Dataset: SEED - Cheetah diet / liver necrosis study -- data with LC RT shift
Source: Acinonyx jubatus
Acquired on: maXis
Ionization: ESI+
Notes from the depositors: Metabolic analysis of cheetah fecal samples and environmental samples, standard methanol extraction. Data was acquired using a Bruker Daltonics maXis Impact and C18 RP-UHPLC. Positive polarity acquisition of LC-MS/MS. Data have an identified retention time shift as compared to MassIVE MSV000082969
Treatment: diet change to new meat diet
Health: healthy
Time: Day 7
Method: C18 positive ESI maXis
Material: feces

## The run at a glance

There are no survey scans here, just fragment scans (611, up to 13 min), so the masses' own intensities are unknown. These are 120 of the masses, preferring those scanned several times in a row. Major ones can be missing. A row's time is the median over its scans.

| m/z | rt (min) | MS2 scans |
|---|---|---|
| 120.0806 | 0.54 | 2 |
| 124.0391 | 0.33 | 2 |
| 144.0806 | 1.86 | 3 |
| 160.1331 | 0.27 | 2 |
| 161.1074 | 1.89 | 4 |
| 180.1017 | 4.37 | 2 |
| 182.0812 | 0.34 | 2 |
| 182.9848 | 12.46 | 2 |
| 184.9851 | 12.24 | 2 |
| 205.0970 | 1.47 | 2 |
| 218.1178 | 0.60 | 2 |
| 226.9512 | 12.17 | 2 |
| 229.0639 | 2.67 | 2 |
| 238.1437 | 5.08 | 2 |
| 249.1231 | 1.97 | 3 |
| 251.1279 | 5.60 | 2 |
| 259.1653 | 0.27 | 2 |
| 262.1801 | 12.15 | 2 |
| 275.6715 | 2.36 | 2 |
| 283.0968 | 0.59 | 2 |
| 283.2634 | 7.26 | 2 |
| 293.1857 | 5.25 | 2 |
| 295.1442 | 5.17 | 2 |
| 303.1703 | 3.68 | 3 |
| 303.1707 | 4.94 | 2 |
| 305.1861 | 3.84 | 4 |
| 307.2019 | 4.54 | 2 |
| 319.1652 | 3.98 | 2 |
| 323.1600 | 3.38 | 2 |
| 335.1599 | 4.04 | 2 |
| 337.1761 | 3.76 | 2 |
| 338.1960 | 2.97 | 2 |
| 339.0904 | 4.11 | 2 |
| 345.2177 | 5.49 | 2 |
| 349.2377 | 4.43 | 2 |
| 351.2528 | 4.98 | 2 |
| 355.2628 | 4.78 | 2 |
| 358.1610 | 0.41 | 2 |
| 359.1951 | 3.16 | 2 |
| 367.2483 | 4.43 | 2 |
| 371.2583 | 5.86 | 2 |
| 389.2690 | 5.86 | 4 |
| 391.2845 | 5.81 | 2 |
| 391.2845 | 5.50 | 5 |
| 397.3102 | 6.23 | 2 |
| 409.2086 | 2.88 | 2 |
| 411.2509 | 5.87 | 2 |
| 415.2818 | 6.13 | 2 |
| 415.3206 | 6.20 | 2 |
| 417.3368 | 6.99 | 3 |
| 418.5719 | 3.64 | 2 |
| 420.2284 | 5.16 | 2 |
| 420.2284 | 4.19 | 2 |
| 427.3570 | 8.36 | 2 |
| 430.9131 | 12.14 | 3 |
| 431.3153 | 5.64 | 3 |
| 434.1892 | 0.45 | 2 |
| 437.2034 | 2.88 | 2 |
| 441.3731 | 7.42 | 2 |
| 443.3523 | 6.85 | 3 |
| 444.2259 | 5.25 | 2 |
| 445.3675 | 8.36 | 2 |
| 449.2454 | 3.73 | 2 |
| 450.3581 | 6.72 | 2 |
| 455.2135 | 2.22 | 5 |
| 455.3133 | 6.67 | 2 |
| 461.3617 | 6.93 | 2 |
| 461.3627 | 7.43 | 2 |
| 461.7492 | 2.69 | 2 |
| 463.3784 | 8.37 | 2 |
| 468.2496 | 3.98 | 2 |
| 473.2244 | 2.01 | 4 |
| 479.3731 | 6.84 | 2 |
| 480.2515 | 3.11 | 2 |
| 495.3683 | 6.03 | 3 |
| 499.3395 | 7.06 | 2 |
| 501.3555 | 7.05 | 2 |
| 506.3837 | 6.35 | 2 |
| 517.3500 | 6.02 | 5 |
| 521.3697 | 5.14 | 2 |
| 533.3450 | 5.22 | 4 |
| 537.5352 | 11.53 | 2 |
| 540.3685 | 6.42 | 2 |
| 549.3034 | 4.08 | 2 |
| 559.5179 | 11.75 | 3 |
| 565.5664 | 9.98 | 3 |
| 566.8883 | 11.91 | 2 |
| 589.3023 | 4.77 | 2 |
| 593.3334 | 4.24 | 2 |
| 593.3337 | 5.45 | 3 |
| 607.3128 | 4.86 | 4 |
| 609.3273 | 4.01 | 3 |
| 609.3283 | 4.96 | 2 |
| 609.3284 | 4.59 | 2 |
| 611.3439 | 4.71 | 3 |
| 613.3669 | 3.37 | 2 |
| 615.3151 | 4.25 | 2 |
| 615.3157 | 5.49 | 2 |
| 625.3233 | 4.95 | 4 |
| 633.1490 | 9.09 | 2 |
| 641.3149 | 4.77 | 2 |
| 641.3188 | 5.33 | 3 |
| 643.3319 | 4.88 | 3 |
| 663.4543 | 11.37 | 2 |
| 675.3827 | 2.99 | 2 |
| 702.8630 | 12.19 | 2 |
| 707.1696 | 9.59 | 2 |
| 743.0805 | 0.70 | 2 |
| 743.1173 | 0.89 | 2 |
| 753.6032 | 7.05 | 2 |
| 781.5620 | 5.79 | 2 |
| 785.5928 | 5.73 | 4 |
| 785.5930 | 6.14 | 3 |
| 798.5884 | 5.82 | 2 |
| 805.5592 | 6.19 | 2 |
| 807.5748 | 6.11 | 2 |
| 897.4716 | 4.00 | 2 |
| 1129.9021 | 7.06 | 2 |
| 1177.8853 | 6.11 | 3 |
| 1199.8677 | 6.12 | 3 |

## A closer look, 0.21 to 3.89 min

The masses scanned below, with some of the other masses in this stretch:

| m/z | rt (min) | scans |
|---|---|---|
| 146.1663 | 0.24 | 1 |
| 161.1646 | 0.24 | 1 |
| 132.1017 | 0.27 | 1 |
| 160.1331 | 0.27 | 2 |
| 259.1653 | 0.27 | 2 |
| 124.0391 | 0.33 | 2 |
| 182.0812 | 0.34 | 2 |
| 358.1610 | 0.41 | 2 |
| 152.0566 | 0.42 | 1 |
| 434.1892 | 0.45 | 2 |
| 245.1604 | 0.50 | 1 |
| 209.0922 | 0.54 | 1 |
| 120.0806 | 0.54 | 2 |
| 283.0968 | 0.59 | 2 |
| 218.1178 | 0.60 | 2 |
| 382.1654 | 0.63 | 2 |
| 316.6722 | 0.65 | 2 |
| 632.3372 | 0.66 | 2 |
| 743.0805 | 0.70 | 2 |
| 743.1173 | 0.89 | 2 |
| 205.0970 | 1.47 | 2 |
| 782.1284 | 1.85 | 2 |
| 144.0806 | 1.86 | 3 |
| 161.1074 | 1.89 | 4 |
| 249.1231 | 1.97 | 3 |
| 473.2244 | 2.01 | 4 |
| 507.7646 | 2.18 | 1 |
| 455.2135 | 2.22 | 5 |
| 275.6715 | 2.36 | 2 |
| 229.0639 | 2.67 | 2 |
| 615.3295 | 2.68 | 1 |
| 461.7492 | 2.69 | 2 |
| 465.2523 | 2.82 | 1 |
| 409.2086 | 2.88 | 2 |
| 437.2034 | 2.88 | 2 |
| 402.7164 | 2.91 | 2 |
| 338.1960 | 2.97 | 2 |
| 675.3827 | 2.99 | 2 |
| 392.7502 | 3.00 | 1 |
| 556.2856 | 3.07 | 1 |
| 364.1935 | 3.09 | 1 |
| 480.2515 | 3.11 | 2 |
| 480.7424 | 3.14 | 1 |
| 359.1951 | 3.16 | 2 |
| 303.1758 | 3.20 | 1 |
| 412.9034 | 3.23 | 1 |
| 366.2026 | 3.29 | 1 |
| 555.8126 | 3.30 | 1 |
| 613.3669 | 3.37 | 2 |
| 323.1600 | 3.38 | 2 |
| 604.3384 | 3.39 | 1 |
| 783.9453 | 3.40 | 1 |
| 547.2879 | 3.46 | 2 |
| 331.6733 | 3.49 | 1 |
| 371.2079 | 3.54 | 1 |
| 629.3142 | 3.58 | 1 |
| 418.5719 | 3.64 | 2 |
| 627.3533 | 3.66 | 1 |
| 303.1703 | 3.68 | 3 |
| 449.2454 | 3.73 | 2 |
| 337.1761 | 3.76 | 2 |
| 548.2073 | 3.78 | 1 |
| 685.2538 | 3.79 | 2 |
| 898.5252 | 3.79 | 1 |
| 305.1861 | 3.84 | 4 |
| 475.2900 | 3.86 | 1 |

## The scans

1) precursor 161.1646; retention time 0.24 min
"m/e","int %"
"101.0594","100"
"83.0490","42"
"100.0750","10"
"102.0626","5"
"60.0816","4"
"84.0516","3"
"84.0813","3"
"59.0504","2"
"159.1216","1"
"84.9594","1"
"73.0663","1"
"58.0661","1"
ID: Unknown.

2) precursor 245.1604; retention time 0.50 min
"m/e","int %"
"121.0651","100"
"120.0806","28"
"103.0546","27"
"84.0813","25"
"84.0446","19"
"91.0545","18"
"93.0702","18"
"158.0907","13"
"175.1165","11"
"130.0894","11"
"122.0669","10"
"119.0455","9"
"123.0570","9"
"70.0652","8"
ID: Fragments with one fitting formula: 120.0806 C8H10N+, 84.0813 C5H10N+, 84.0446 C4H6NO+, 70.0652 C4H8N+. Often a marker: 120.0806 (phenylalanine immonium), 84.0813 (lysine or pipecolate immonium), 84.0446 (glutamate or glutamine fragment); isomers are possible. Tentative formulas, best first: C10H21N4O3+, score 0.35.

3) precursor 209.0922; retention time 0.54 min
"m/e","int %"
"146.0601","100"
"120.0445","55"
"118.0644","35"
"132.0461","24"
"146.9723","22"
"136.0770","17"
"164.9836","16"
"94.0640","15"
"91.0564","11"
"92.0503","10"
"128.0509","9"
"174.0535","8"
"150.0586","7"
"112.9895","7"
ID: Best ion formula, uncertain: C10H13N2O3+. This ion alone may not settle the call.
Fragment ions: 146.0601 C9H8NO+ (CH5NO2 lost); 120.0445 C7H6NO+ (C3H7NO2 lost); 118.0644 C8H8N+ (C2H5NO3 lost); 92.0503 C6H6N+

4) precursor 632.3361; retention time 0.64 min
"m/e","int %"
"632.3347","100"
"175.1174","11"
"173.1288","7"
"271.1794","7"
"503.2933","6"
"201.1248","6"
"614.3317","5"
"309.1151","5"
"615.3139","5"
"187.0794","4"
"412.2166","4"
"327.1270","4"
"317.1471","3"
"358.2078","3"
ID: Best ion formula, uncertain: C25H46N9O10+. This scan alone may not settle the call.
Fragment ions: 632.3347 C25H46N9O10+ precursor; 503.2933 C20H39N8O7+; 412.2166 C17H34NO10+; 317.1471 C13H17N8O2+; 309.1151 C8H17N6O7+; 173.1288 C8H17N2O2+

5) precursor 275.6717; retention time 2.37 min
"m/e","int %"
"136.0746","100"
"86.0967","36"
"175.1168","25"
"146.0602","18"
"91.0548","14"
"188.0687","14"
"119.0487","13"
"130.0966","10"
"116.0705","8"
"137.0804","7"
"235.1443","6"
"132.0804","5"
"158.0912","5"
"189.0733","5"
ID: No annotation.

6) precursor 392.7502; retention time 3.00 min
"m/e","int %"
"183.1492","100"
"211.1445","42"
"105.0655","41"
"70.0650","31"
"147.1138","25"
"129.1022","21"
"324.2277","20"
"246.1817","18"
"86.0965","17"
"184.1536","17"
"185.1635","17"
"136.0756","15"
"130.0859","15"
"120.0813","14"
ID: Fragments with one fitting formula: 136.0756 C8H10NO+, 130.0859 C6H12NO2+, 129.1022 C6H13N2O+, 120.0813 C8H10N+, 105.0655 C3H9N2O2+, 86.0965 C5H12N+, 70.0650 C4H8N+. Often a marker: 86.0965 (leucine or isoleucine immonium), 70.0650 (proline immonium); isomers are possible.

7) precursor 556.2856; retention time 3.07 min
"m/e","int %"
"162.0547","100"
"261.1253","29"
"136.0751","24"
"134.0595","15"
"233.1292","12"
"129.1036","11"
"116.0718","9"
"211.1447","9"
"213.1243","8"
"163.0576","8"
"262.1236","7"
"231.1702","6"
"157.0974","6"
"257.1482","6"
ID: Fragments with one fitting formula: 157.0974 C7H13N2O2+.

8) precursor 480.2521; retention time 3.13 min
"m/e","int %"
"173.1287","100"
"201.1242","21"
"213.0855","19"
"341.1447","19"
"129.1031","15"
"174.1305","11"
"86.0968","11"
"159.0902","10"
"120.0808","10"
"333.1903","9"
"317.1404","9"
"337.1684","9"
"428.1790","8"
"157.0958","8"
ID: Fragments with one fitting formula: 173.1287 C8H17N2O2+, 120.0808 C8H10N+, 86.0968 C5H12N+.

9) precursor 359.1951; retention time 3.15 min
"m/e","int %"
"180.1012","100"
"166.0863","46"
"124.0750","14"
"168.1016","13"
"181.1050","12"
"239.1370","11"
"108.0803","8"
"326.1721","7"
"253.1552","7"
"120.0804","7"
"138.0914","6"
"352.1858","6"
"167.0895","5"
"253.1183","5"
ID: Possibly a dimer of the ion at 180.1012. Fragments with one fitting formula: 166.0863 C9H12NO2+, 138.0914 C8H12NO+, 120.0804 C8H10N+, 108.0803 C7H10N+.

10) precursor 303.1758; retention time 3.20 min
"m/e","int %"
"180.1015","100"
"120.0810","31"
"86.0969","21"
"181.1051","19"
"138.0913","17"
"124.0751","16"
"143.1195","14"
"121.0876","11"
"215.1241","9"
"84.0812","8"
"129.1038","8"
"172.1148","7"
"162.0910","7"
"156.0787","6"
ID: Fragments with one fitting formula: 86.0969 C5H12N+, 84.0812 C5H10N+. Often a marker: 86.0969 (leucine or isoleucine immonium); isomers are possible.

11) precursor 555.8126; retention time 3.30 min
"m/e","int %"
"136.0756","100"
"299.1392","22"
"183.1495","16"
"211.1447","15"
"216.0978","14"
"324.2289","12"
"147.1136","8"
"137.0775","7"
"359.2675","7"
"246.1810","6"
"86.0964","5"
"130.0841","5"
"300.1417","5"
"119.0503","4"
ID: Fragments with one fitting formula: 136.0756 C8H10NO+, 86.0964 C5H12N+. Often a marker: 136.0756 (tyrosine immonium); isomers are possible.

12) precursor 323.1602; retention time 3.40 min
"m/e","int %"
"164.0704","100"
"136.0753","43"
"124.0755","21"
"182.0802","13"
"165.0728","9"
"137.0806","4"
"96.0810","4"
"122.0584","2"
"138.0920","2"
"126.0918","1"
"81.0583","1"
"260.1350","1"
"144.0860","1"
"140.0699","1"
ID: Best ion formula, uncertain: C16H23N2O5+.
Fragment ions: 182.0802 C9H12NO3+; 164.0704 C9H10NO2+; 136.0753 C8H10NO+; 124.0755 C7H10NO+

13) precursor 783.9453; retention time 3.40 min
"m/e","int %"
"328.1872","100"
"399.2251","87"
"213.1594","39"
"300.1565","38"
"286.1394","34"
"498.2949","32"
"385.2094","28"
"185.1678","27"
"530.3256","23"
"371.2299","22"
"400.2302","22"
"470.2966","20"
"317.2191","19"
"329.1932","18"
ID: No annotation.

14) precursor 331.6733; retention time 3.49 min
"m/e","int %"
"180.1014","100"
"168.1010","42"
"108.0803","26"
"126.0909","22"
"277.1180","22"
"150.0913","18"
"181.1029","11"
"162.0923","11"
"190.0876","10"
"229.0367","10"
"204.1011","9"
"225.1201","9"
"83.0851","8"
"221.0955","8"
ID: Fragments with one fitting formula: 126.0909 C7H12NO+, 108.0803 C7H10N+, 83.0851 C6H11+.

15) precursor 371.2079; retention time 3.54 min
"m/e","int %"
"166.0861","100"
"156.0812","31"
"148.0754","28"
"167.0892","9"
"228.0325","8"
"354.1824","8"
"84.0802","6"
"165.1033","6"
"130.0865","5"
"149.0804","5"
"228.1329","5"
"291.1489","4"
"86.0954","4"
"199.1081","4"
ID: Best ion formula, uncertain: C20H27N4O3+.
Fragment ions: 166.0861 C9H12NO2+; 156.0812 C11H10N+; 148.0754 C9H10NO+; 130.0865 C6H12NO2+; 84.0802 C5H10N+

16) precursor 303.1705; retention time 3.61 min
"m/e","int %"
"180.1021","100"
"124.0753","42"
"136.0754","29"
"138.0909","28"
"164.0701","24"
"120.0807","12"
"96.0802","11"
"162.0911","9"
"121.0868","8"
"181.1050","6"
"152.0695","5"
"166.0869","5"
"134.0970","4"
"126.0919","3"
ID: Best ion formula, uncertain: C17H23N2O3+.
Fragment ions: 180.1021 C10H14NO2+; 166.0869 C9H12NO2+; 164.0701 C9H10NO2+; 162.0911 C10H12NO+; 138.0909 C8H12NO+; 136.0754 C8H10NO+; 124.0753 C7H10NO+; 121.0868 C5H13O3+; 120.0807 C8H10N+; 96.0802 C6H10N+

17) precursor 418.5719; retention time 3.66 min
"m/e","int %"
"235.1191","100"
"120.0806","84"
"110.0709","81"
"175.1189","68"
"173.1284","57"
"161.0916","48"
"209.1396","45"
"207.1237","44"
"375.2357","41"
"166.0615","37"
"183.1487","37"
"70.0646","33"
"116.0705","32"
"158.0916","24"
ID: Fragments with one fitting formula: 173.1284 C8H17N2O2+, 161.0916 C6H13N2O3+, 120.0806 C8H10N+, 116.0705 C5H10NO2+, 110.0709 C5H8N3+, 70.0646 C4H8N+. Often a marker: 120.0806 (phenylalanine immonium), 110.0709 (histidine immonium), 70.0646 (proline immonium); isomers are possible.

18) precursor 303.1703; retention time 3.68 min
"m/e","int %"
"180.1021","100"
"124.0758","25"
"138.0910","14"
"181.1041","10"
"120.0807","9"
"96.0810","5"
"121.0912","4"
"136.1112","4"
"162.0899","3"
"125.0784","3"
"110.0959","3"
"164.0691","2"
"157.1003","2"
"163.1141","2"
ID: Best ion formula, uncertain: C17H23N2O3+.
Fragment ions: 180.1021 C10H14NO2+; 138.0910 C8H12NO+; 136.1112 C9H14N+; 124.0758 C7H10NO+; 120.0807 C8H10N+; 96.0810 C6H10N+

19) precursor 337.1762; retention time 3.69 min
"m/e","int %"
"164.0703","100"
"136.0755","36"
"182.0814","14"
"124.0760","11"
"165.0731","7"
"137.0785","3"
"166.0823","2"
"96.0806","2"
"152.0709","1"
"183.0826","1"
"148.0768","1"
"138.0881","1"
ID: Best ion formula, uncertain: C17H25N2O5+.
Fragment ions: 182.0814 C9H12NO3+; 164.0703 C9H10NO2+; 136.0755 C8H10NO+; 124.0760 C7H10NO+

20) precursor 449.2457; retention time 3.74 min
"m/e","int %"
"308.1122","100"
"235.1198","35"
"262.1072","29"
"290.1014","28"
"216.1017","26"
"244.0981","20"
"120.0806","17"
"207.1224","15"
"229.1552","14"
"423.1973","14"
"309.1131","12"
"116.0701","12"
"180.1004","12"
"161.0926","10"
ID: Likely magnesium adduct ion: MgC17H37N4O8+. This scan alone may not settle the call.

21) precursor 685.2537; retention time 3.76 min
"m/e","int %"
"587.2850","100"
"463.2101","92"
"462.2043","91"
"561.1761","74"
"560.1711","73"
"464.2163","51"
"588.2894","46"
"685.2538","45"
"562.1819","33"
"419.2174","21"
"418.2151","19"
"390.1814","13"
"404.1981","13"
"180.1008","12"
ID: Ion C33H41N4O10S+, likely [M+H]+ of C33H40N4O10S; structure open.
Fragment ions: 685.2538 C33H41N4O10S+ precursor; 587.2850 C33H39N4O6+ (H2O4S lost); 561.1761 C31H29O10+; 462.2043 C23H32N3O5S+; 390.1814 C23H24N3O3+

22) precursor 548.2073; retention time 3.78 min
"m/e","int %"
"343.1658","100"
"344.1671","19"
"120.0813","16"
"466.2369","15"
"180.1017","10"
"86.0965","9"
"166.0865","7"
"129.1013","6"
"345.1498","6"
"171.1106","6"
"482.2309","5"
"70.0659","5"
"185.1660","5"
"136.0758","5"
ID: Fragments with one fitting formula: 166.0865 C9H12NO2+, 136.0758 C8H10NO+, 120.0813 C8H10N+, 86.0965 C5H12N+. Often a marker: 120.0813 (phenylalanine immonium); isomers are possible.

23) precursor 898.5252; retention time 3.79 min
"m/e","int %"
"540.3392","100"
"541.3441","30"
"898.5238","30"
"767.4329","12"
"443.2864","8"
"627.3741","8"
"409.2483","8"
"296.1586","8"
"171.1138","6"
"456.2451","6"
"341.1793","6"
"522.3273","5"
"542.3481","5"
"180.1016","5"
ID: Best ion formula, uncertain: C41H72N9O13+.
Fragment ions: 898.5238 C41H72N9O13+ precursor; 409.2483 C25H33N2O3+; 180.1016 C10H14NO2+

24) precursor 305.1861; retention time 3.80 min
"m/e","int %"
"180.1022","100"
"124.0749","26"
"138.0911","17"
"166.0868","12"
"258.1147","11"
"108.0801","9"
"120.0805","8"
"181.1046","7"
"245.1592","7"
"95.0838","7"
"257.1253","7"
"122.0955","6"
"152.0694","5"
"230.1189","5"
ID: Fragments with one fitting formula: 166.0868 C9H12NO2+, 138.0911 C8H12NO+, 120.0805 C8H10N+, 108.0801 C7H10N+. Tentative formulas, best first: C17H25N2O3+, score 0.38.

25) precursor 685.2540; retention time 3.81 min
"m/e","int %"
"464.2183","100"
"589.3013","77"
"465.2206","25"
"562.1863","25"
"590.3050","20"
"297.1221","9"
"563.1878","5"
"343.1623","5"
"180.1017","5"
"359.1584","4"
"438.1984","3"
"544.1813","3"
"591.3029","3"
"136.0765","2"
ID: Best ion formula, uncertain: C33H41N4O10S+.
Fragment ions: 589.3013 C33H41N4O6+ (O4S lost); 464.2183 C26H30N3O5+; 180.1017 C10H14NO2+

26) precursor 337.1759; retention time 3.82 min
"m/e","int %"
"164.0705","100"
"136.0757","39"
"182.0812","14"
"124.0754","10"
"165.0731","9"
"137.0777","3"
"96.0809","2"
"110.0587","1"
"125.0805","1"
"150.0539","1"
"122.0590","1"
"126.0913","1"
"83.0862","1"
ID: Best ion formula, uncertain: C17H25N2O5+.
Fragment ions: 182.0812 C9H12NO3+; 164.0705 C9H10NO2+; 136.0757 C8H10NO+; 124.0754 C7H10NO+

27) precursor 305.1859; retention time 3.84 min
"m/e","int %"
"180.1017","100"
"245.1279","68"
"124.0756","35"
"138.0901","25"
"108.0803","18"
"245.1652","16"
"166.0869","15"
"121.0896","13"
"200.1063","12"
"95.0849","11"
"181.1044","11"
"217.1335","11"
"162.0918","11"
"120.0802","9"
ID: Best ion formula, uncertain: C17H25N2O3+.
Fragment ions: 245.1652 C15H21N2O+ (C2H4O2 lost); 245.1279 C14H17N2O2+ (C3H8O lost); 217.1335 C13H17N2O+ (C4H8O2 lost); 200.1063 C13H14NO+; 180.1017 C10H14NO2+; 166.0869 C9H12NO2+; 162.0918 C10H12NO+; 124.0756 C7H10NO+; 120.0802 C8H10N+; 108.0803 C7H10N+; 95.0849 C7H11+

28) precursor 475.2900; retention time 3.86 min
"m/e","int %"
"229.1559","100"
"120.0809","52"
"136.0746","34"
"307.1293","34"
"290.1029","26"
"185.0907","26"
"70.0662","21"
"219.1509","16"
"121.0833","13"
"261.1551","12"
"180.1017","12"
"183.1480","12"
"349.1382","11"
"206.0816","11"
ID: Best ion formula, uncertain: C25H39N4O5+. This scan alone may not settle the call.

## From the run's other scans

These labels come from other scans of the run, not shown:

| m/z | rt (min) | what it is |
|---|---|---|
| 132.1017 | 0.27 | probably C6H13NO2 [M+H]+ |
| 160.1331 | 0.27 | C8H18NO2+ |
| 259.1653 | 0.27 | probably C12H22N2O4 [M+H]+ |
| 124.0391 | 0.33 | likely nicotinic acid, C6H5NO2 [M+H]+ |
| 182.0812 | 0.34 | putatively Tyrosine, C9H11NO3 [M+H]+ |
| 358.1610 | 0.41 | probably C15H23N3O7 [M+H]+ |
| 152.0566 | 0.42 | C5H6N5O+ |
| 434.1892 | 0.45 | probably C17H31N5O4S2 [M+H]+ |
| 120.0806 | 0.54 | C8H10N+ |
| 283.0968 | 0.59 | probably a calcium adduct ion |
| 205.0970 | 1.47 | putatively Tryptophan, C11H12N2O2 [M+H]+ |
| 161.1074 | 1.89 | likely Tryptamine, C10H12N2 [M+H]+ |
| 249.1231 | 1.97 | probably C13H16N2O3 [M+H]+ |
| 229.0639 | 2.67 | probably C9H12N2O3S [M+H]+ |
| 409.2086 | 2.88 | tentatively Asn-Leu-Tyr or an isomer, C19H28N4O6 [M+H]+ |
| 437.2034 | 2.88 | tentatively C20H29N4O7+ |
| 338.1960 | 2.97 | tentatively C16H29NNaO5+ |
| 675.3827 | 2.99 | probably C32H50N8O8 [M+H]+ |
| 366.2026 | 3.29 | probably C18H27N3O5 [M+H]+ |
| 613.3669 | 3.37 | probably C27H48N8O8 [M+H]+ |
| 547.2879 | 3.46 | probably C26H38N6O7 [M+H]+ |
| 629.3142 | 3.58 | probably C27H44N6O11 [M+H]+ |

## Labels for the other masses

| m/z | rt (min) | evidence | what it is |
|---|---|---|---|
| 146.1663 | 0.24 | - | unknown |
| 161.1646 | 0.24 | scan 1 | unknown |
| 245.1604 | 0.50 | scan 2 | unknown |
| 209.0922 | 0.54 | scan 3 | tentatively C10H13N2O3+ |
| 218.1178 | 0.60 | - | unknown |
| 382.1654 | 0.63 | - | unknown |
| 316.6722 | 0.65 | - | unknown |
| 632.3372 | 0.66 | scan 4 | tentatively C25H46N9O10+ |
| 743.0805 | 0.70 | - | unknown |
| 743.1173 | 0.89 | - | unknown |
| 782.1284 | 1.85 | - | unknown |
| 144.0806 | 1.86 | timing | probably [M+H-NH3]+ of the molecule that gives 161.1074 (likely Tryptamine) |
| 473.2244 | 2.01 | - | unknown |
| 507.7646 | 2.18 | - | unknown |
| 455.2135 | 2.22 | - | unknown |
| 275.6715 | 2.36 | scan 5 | unknown |
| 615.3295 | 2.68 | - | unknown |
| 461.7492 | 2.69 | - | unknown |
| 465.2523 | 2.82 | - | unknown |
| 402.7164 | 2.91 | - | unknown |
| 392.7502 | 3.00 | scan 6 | unknown |
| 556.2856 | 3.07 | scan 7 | unknown |
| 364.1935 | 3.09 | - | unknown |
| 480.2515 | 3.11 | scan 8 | unknown |
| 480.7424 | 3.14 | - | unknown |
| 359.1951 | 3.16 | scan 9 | unknown |
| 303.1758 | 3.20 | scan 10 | unknown |
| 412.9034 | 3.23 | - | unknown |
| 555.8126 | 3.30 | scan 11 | unknown |
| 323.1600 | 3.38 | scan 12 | tentatively C16H23N2O5+ |
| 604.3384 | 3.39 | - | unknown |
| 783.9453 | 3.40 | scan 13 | unknown |
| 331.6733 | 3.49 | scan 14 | unknown |
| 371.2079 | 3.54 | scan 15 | tentatively C20H27N4O3+ |
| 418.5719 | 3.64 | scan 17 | unknown |
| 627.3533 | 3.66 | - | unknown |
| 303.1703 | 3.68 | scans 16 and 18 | tentatively C17H23N2O3+ |
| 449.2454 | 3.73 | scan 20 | probably a magnesium adduct ion |
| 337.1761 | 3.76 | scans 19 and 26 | tentatively C17H25N2O5+ |
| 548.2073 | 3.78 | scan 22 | unknown |
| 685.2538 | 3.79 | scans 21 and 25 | probably C33H40N4O10S [M+H]+ |
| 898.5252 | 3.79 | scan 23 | tentatively C41H72N9O13+ |
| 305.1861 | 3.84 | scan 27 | tentatively C17H25N2O3+ |
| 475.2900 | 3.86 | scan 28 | tentatively C25H39N4O5+ |

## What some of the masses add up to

- At 1.89 min, 2 masses probably come from one molecule, likely Tryptamine (C10H12N2): 161.1074 [M+H]+ and 144.0806 [M+H-NH3]+.